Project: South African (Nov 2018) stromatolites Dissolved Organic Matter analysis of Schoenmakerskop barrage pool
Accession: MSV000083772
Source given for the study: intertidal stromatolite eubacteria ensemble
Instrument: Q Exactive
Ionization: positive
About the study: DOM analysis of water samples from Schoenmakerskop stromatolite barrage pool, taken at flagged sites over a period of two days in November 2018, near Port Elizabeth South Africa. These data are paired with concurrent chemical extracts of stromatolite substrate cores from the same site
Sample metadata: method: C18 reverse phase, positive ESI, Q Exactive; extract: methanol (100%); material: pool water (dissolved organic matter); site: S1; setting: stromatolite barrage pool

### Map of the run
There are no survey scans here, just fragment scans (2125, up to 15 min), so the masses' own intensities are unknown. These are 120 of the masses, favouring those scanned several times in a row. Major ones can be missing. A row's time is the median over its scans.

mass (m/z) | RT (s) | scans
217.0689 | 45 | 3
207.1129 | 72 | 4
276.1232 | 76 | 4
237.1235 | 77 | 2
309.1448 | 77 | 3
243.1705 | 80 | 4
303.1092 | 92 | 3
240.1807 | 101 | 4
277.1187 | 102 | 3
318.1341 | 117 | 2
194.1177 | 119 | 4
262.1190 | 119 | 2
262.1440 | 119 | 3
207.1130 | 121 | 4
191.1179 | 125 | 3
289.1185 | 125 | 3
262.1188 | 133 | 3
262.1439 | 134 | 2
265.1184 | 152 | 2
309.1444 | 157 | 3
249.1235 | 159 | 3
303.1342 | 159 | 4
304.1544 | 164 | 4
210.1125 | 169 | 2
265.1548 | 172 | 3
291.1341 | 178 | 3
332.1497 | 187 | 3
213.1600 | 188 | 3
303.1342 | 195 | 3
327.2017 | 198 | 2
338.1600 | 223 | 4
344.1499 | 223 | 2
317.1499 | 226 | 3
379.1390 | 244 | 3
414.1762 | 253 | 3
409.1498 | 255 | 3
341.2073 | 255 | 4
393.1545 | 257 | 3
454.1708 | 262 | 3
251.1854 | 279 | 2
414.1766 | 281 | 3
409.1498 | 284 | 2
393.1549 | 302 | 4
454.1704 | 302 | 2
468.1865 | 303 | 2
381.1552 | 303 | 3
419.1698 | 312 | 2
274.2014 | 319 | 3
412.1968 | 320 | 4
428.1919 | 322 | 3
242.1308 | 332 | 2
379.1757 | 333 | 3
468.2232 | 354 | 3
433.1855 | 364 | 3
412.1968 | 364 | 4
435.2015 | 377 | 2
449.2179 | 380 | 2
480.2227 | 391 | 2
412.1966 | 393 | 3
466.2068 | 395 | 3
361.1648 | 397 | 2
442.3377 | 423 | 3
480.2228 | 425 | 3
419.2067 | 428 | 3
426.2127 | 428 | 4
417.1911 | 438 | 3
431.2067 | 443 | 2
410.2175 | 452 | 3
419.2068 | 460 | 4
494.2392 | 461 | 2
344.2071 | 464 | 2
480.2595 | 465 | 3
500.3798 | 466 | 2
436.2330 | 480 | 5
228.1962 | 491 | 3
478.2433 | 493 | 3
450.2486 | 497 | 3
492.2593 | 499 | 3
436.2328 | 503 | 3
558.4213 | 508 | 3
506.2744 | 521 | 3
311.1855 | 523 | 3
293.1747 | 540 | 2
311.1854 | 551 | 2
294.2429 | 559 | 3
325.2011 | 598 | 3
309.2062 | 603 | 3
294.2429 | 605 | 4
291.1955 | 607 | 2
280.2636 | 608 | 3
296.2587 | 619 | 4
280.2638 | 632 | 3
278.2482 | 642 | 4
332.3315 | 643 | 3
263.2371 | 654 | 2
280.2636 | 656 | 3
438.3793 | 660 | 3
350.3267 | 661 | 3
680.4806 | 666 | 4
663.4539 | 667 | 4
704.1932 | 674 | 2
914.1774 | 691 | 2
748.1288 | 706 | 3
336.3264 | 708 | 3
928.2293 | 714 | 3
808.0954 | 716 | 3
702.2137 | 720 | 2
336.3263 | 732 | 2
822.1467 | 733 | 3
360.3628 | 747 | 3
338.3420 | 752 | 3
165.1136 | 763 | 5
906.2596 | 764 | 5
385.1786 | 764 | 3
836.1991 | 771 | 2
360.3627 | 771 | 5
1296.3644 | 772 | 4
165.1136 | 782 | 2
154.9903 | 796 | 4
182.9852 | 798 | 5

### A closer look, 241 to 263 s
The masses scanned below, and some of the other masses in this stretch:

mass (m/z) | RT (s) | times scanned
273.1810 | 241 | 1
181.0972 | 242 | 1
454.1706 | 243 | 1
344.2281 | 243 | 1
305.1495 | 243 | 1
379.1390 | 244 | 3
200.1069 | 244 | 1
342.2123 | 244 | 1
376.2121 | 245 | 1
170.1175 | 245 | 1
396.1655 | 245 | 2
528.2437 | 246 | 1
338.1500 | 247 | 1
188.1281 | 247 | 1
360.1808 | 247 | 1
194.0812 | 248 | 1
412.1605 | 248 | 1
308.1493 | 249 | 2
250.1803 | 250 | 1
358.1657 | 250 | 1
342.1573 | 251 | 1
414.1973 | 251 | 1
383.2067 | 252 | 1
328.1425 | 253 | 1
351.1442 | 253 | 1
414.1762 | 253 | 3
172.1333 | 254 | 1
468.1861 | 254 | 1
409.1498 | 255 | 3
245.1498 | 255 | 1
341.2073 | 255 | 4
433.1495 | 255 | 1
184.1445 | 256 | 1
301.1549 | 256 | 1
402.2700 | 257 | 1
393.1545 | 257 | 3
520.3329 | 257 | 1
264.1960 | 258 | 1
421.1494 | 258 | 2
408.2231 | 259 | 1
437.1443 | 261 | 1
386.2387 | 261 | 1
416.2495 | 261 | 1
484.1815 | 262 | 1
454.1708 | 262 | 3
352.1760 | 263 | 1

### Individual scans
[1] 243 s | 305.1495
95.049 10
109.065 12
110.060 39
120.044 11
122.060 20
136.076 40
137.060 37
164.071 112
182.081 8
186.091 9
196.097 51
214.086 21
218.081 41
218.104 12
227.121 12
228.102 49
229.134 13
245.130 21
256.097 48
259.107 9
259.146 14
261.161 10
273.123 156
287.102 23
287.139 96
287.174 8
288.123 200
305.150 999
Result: The ion is C16H21N2O4+. Confidence 0.98.
Fragment ions: 95.049 C6H7O+; 109.065 C7H9O+; 110.060 C6H8NO+; 120.044 C7H6NO+; 122.060 C7H8NO+; 136.076 C8H10NO+; 137.060 C8H9O2+; 164.071 C9H10NO2+; 186.091 C12H12NO+; 196.097 C10H14NO3+; 214.086 C13H12NO2+ loss of C3H9NO2; 218.081 C12H12NO3+ loss of C4H9NO; 228.102 C14H14NO2+ loss of C2H7NO2; 229.134 C14H17N2O+ loss of C2H4O3; 256.097 C15H14NO3+; 273.123 C15H17N2O3+ loss of CH4O; 287.139 C16H19N2O3+ loss of H2O; 288.123 C16H18NO4+ loss of NH3; 305.150 C16H21N2O4+ precursor

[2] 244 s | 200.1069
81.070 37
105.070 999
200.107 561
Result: The ion is C13H14NO+. Confidence 0.99.
Fragment ions: 105.070 C8H9+ loss of C5H5NO; 200.107 C13H14NO+ precursor

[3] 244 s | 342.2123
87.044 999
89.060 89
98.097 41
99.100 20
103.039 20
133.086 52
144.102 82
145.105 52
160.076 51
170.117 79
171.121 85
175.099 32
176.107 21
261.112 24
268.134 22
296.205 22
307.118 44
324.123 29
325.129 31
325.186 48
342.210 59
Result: Likely formula C14H28O8 ([M+NH4]+, ion C14H32NO8+). Confidence 0.96.
Fragment ions: 87.044 C4H7O2+; 89.060 C4H9O2+; 133.086 C6H13O3+; 160.076 C10H10NO+; 170.117 C9H16NO2+; 325.186 C14H29O8+ loss of NH3; 342.210 C14H32NO8+ precursor
Ranked candidates for C14H28O8 [M+NH4]+: formylmethyl hexaethylene glycol, O=CCOCCOCCOCCOCCOCCOCCO (10%); CC(=O)OCCOCCOCCOCCOCCOCCO (in silico) (3%); none of these (87%)

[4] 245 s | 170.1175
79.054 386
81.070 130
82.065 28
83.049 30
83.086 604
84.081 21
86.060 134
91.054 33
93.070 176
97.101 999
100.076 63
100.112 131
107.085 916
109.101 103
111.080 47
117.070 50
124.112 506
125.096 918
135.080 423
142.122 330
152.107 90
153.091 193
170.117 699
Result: The ion is C9H16NO2+. Confidence 1.00.
Fragment ions: 79.054 C6H7+ loss of C3H9NO2; 81.070 C6H9+ loss of C3H7NO2; 83.086 C6H11+ loss of C3H5NO2; 86.060 C4H8NO+ loss of C5H8O; 93.070 C7H9+ loss of C2H7NO2; 97.101 C7H13+ loss of C2H3NO2; 100.076 C5H10NO+ loss of C4H6O; 100.112 C6H14N+ loss of C3H2O2; 107.085 C8H11+ loss of CH5NO2; 109.101 C8H13+ loss of CH3NO2; 111.080 C7H11O+ loss of C2H5NO; 117.070 C9H9+ loss of 2 H2O + NH3; 124.112 C8H14N+ loss of CH2O2; 125.096 C8H13O+ loss of CH3NO; 135.080 C9H11O+ loss of H2O + NH3; 142.122 C8H16NO+ loss of CO; 152.107 C9H14NO+ loss of H2O; 153.091 C9H13O2+ loss of NH3; 170.117 C9H16NO2+ precursor

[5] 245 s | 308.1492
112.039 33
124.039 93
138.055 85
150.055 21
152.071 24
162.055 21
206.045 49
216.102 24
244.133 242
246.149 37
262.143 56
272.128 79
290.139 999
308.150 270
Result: Likely formula C16H21NO5 ([M+H]+, ion C16H22NO5+). Confidence 0.92.
Fragment ions: 124.039 C6H6NO2+; 138.055 C7H8NO2+; 206.045 C10H8NO4+; 244.133 C15H18NO2+ loss of CH2O2 + H2O; 262.143 C15H20NO3+ loss of CH2O2; 272.128 C16H18NO3+ loss of 2 H2O; 290.139 C16H20NO4+ loss of H2O; 308.150 C16H22NO5+ precursor

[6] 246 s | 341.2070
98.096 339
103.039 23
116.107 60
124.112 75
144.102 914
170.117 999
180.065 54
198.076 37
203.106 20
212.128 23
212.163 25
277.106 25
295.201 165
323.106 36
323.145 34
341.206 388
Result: Perindoprilat, CCCC(NC(C)C(=O)N1C(C(=O)O)CC2CCCCC21)C(=O)O or a close isomer (C17H28N2O5, [M+H]+). Confidence 0.96. Likely class: Carboxylic acids and derivatives.
Fragment ions: 98.096 C6H12N+; 116.107 C6H14NO+; 124.112 C8H14N+; 144.102 C7H14NO2+; 170.117 C9H16NO2+; 180.065 C9H10NO3+; 295.201 C16H27N2O3+ loss of CH2O2; 341.206 C17H29N2O5+ precursor

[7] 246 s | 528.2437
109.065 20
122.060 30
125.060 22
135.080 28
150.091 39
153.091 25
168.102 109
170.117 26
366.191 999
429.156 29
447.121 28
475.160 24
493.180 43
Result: Likely formula C25H37NO11 ([M+H]+, ion C25H38NO11+). Confidence 0.95. Likely class: Organooxygen compounds.
Fragment ions: 168.102 C9H14NO2+; 366.191 C19H28NO6+
Ranked candidates for C25H37NO11 [M+H]+: CC=C1CC(C)C(C)(OC2OC(CO)C(O)C(O)C2O)C(=O)OCC2=CCN(C)CCC(OC1=O)C2=O (in silico) (15%); none of these (85%)

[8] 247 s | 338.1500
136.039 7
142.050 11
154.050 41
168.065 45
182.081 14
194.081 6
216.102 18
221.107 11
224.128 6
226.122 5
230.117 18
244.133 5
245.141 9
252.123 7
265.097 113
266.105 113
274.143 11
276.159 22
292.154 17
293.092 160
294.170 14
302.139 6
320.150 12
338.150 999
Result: Zolpidem carboxylic acid, Cc1ccc2nc(-c3ccc(C(=O)O)cc3)c(CC(=O)N(C)C)n2c1 or a close isomer (C19H19N3O3, [M+H]+). Confidence 0.97. Likely class: Azoles.
Fragment ions: 136.039 C7H6NO2+; 142.050 C6H8NO3+; 154.050 C7H8NO3+; 168.065 C8H10NO3+; 182.081 C9H12NO3+; 216.102 C13H14NO2+; 221.107 C15H13N2+; 230.117 C14H16NO2+; 265.097 C16H13N2O2+ loss of C3H7NO; 266.105 C16H14N2O2+•; 293.092 C17H13N2O3+ loss of C2H7N; 338.150 C19H20N3O3+ precursor
Ranked candidates for C19H19N3O3 [M+H]+: Zolpidem carboxylic acid, Cc1ccc2nc(-c3ccc(C(=O)O)cc3)c(CC(=O)N(C)C)n2c1 (30%); Cc1ccc(-c2nc3ccc(C(=O)O)cn3c2CC(=O)N(C)C)cc1 (25%); none of these (45%)

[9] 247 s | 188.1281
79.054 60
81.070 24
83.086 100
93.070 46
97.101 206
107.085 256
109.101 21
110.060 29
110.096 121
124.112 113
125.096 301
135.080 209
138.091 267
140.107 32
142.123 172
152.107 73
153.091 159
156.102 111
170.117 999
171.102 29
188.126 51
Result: [M+H]+ of C9H17NO3; best candidate, uncertain: 9-amino-9-oxononanoic acid, NC(=O)CCCCCCCC(=O)O. Confidence 0.52. Likely class: Fatty Acyls.
Fragment ions: 79.054 C6H7+; 83.086 C6H11+; 93.070 C7H9+; 97.101 C7H13+ loss of C2H5NO3; 107.085 C8H11+; 110.096 C7H12N+ loss of C2H6O3; 124.112 C8H14N+ loss of CH2O2 + H2O; 125.096 C8H13O+ loss of CH5NO2; 135.080 C9H11O+ loss of 2 H2O + NH3; 138.091 C8H12NO+; 142.123 C8H16NO+ loss of CH2O2; 152.107 C9H14NO+ loss of 2 H2O; 153.091 C9H13O2+ loss of H2O + NH3; 156.102 C8H14NO2+ loss of CH4O; 170.117 C9H16NO2+ loss of H2O; 188.126 C9H18NO3+ precursor
Ranked candidates for C9H17NO3 [M+H]+: 9-amino-9-oxononanoic acid, NC(=O)CCCCCCCC(=O)O (52%); 8-amino-7-oxononanoic acid, CC(N)C(=O)CCCCCC(=O)O (7%); 8-amino-2-methyl-8-oxooctanoic acid, CC(CCCCCC(N)=O)C(=O)O (5%); none of these (36%)

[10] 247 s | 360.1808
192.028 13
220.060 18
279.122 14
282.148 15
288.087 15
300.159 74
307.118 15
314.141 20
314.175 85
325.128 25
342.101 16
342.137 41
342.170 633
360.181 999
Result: The ion is C20H26NO5+. Confidence 1.00.
Fragment ions: 300.159 C18H22NO3+ loss of C2H4O2; 314.175 C19H24NO3+ loss of CH2O2; 342.170 C20H24NO4+ loss of H2O; 360.181 C20H26NO5+ precursor

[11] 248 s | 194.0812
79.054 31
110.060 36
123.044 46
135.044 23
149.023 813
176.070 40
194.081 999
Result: The ion is C10H12NO3+. Confidence 1.00. Likely class: Benzene and substituted derivatives.
Fragment ions: 110.060 C6H8NO+ loss of C4H4O2; 123.044 C7H7O2+ loss of C3H5NO; 149.023 C8H5O3+ loss of C2H7N; 176.070 C10H10NO2+ loss of H2O; 194.081 C10H12NO3+ precursor

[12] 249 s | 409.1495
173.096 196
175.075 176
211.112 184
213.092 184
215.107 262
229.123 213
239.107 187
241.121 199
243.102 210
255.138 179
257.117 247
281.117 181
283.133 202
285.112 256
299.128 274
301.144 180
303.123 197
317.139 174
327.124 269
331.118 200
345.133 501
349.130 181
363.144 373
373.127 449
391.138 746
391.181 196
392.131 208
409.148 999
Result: The ion is C20H25O9+. Confidence 1.00.
Fragment ions: 173.096 C12H13O+; 175.075 C11H11O2+; 211.112 C15H15O+; 213.092 C14H13O2+; 215.107 C14H15O2+; 229.123 C15H17O2+; 239.107 C16H15O2+; 241.121 C16H17O2+; 243.102 C15H15O3+; 255.138 C17H19O2+; 257.117 C16H17O3+; 281.117 C18H17O3+; 283.133 C18H19O3+; 285.112 C17H17O4+; 299.128 C18H19O4+; 301.144 C18H21O4+; 303.123 C17H19O5+; 317.139 C18H21O5+ loss of C2H4O4; 327.124 C19H19O5+; 331.118 C18H19O6+ loss of C2H6O3; 345.133 C19H21O6+ loss of CH2O2 + H2O; 363.144 C19H23O7+ loss of CH2O2; 373.127 C20H21O7+ loss of 2 H2O; 391.138 C20H23O8+ loss of H2O; 409.148 C20H25O9+ precursor

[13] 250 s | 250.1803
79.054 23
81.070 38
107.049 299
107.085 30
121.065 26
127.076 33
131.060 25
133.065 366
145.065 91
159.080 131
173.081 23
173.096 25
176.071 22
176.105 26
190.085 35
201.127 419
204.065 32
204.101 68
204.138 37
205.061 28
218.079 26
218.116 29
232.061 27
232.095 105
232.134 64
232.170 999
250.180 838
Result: Tentative: N,O-Didesvenlafaxine (C15H23NO2, [M+H]+), CNCC(c1ccc(O)cc1)C1(O)CCCCC1, or a close isomer. Compound class: Organooxygen compounds.
Fragment ions: 81.070 C6H9+; 107.049 C7H7O+; 121.065 C8H9O+; 133.065 C9H9O+; 173.096 C12H13O+; 201.127 C14H17O+; 232.170 C15H22NO+ loss of H2O; 250.180 C15H24NO2+ precursor

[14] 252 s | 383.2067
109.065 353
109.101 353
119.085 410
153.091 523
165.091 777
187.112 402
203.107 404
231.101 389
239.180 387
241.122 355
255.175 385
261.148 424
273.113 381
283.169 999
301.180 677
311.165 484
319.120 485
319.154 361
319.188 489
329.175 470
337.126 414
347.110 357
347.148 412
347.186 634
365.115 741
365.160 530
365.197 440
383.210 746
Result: The ion is C20H31O7+. Confidence 0.96.
Fragment ions: 109.065 C7H9O+; 109.101 C8H13+; 119.085 C9H11+; 153.091 C9H13O2+; 165.091 C10H13O2+; 187.112 C13H15O+; 203.107 C13H15O2+; 239.180 C18H23+; 255.175 C18H23O+; 261.148 C16H21O3+; 283.169 C19H23O2+; 301.180 C19H25O3+; 311.165 C20H23O3+; 319.154 C18H23O5+; 329.175 C20H25O4+ loss of 3 H2O; 347.186 C20H27O5+ loss of 2 H2O; 383.210 C20H31O7+ precursor

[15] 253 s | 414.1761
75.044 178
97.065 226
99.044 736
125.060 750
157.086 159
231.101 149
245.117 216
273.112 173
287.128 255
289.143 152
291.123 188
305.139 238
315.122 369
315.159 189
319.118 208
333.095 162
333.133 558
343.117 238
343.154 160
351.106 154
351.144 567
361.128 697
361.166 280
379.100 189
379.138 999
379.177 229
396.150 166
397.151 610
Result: Likely formula C19H24O9 ([M+NH4]+, ion C19H28NO9+). Confidence 0.95.
Fragment ions: 75.044 C3H7O2+; 97.065 C6H9O+; 99.044 C5H7O2+; 125.060 C7H9O2+; 157.086 C8H13O3+; 231.101 C14H15O3+; 245.117 C15H17O3+; 273.112 C16H17O4+; 287.128 C17H19O4+; 289.143 C17H21O4+; 291.123 C16H19O5+; 305.139 C17H21O5+; 315.122 C18H19O5+; 319.118 C17H19O6+; 333.133 C18H21O6+; 343.117 C19H19O6+; 351.106 C17H19O8+; 351.144 C18H23O7+ loss of CH5NO2; 361.128 C19H21O7+ loss of 2 H2O + NH3; 379.138 C19H23O8+ loss of H2O + NH3; 397.151 C19H25O9+ loss of NH3

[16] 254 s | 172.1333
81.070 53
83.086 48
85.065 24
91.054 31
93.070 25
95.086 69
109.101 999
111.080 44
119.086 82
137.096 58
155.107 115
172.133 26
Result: Likely formula C9H14O2 ([M+NH4]+, ion C9H18NO2+). Confidence 0.83.
Fragment ions: 81.070 C6H9+ loss of C3H9NO2; 83.086 C6H11+ loss of C3H7NO2; 95.086 C7H11+ loss of C2H7NO2; 109.101 C8H13+ loss of CH5NO2; 111.080 C7H11O+ loss of C2H7NO; 119.086 C9H11+ loss of 2 H2O + NH3; 137.096 C9H13O+ loss of H2O + NH3; 155.107 C9H15O2+ loss of NH3; 172.133 C9H18NO2+ precursor

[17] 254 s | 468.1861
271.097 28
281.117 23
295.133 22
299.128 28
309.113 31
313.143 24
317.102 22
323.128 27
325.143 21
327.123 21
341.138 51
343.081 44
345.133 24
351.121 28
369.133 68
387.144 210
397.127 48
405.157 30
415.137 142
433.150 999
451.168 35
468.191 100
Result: Likely formula C22H26O10 ([M+NH4]+, ion C22H30NO10+). Confidence 0.98.
Fragment ions: 341.138 C20H21O5+; 369.133 C21H21O6+; 387.144 C21H23O7+; 397.127 C22H21O7+; 433.150 C22H25O9+ loss of H2O + NH3; 468.191 C22H30NO10+ precursor

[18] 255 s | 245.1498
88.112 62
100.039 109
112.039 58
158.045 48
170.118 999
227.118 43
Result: Likely formula C11H20N2O4 ([M+H]+, ion C11H21N2O4+). Confidence 1.00. Likely class: Carboxylic acids and derivatives.
Fragment ions: 88.112 C5H14N+; 100.039 C4H6NO2+; 112.039 C5H6NO2+; 158.045 C6H8NO4+ loss of C5H13N; 170.118 C9H16NO2+ loss of C2H5NO2
Ranked candidates for C11H20N2O4 [M+H]+: 2-[[4-(3-methylbutylamino)-4-oxobutanoyl]amino]acetic acid, CC(C)CCNC(=O)CCC(=O)NCC(=O)O (43%); 2-[[4-oxo-4-(pentylamino)butanoyl]amino]acetic acid, CCCCCNC(=O)CCC(=O)NCC(=O)O (32%); none of these (25%)

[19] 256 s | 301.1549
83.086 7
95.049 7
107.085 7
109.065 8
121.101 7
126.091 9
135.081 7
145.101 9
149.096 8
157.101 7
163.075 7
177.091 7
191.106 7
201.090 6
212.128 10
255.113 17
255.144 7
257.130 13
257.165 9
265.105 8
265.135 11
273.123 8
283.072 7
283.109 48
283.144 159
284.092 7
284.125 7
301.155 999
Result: The ion is C17H21N2O3+. Confidence 0.98.
Fragment ions: 83.086 C6H11+; 95.049 C6H7O+; 107.085 C8H11+; 109.065 C7H9O+; 121.101 C9H13+; 126.091 C7H12NO+; 135.081 C9H11O+; 145.101 C11H13+; 149.096 C10H13O+; 157.101 C12H13+; 163.075 C10H11O2+; 177.091 C11H13O2+; 191.106 C12H15O2+; 212.128 C11H18NO3+ loss of C6H3N; 255.113 C15H15N2O2+ loss of C2H6O; 257.165 C16H21N2O+ loss of CO2; 273.123 C15H17N2O3+ loss of C2H4; 283.144 C17H19N2O2+ loss of H2O; 301.155 C17H21N2O3+ precursor

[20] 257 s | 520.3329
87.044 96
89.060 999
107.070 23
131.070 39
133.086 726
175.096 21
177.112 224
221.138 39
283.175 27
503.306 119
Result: Level 2: undecaethylene glycol | C22H46O12 | [M+NH4]+ | OCCOCCOCCOCCOCCOCCOCCOCCOCCOCCOCCO. Belongs to Organic oxygen compounds / Organooxygen compounds.
Fragment ions: 87.044 C4H7O2+; 89.060 C4H9O2+ (*CCOCCO); 131.070 C6H11O3+; 133.086 C6H13O3+ (*CCOCCOCCO); 175.096 C8H15O4+; 177.112 C8H17O4+ (*CCOCCOCCOCCO); 221.138 C10H21O5+ (*CCOCCOCCOCCOCCO); 503.306 C22H47O12+ loss of NH3

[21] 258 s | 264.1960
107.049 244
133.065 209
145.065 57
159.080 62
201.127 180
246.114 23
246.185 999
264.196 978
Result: Formula C16H25NO2, ion [M+H]+. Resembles Desvenlafaxine (CN(C)CC(c1ccc(O)cc1)C1(O)CCCCC1) but not peak for peak; possibly an isomer. (Organic oxygen compounds > Organooxygen compounds).
Fragment ions: 133.065 C9H9O+; 145.065 C10H9O+; 201.127 C14H17O+; 246.185 C16H24NO+ loss of H2O; 264.196 C16H26NO2+ precursor

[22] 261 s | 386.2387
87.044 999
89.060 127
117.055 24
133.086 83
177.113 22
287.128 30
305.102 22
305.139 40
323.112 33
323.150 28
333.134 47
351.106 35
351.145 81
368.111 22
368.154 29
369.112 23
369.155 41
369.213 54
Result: Likely formula C16H32O9 ([M+NH4]+, ion C16H36NO9+). Confidence 0.96.
Fragment ions: 87.044 C4H7O2+; 89.060 C4H9O2+; 133.086 C6H13O3+; 369.213 C16H33O9+ loss of NH3

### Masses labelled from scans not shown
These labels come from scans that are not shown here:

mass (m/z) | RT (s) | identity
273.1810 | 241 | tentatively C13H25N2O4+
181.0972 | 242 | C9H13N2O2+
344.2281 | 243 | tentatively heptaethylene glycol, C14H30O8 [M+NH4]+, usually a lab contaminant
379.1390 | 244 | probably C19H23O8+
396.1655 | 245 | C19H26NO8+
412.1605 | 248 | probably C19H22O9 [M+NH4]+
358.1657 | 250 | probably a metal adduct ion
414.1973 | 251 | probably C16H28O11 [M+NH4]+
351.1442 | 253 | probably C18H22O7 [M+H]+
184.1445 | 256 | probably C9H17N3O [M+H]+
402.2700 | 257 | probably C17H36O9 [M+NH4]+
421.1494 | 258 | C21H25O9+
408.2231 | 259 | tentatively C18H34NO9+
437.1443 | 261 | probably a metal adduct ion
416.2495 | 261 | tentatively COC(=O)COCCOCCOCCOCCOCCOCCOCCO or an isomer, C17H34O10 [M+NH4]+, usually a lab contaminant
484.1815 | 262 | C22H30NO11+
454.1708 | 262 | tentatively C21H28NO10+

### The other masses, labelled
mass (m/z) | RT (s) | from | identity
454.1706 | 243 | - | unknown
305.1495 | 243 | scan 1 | C16H21N2O4+
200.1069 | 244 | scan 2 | C13H14NO+
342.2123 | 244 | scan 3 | probably C14H28O8 [M+NH4]+
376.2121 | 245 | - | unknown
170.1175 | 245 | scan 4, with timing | probably [M+H-H2O]+ of the molecule that gives 188.1281 (tentatively 9-amino-9-oxononanoic acid)
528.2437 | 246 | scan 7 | probably C25H37NO11 [M+H]+
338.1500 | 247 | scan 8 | Zolpidem carboxylic acid or an isomer, C19H19N3O3 [M+H]+
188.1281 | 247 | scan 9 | tentatively 9-amino-9-oxononanoic acid, C9H17NO3 [M+H]+
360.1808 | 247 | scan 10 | C20H26NO5+
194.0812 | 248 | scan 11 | C10H12NO3+
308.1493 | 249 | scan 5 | probably C16H21NO5 [M+H]+
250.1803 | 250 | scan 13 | tentatively N,O-Didesvenlafaxine or an isomer, C15H23NO2 [M+H]+
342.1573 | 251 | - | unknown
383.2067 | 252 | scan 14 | C20H31O7+
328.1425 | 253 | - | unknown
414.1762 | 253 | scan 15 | probably C19H24O9 [M+NH4]+
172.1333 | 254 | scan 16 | probably C9H14O2 [M+NH4]+
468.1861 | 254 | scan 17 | probably C22H26O10 [M+NH4]+
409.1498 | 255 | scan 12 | C20H25O9+
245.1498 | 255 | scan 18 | probably C11H20N2O4 [M+H]+
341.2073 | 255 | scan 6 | Perindoprilat or an isomer, C17H28N2O5 [M+H]+
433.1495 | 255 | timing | probably [M+H-H2O]+ of the molecule that gives 468.1861 (C22H26O10)
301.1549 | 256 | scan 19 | C17H21N2O3+
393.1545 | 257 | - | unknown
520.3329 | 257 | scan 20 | putatively undecaethylene glycol, C22H46O12 [M+NH4]+, usually a lab contaminant
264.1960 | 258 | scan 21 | tentatively Desvenlafaxine or an isomer, C16H25NO2 [M+H]+
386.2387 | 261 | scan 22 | probably C16H32O9 [M+NH4]+
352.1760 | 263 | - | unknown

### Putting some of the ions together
- At 247 s, 2 masses probably come from one molecule, tentatively 9-amino-9-oxononanoic acid (C9H17NO3): 188.1281 [M+H]+ and 170.1175 [M+H-H2O]+.
- At 254 s, 2 masses probably come from one molecule, C22H26O10: 468.1861 [M+NH4]+ and 433.1495 [M+H-H2O]+.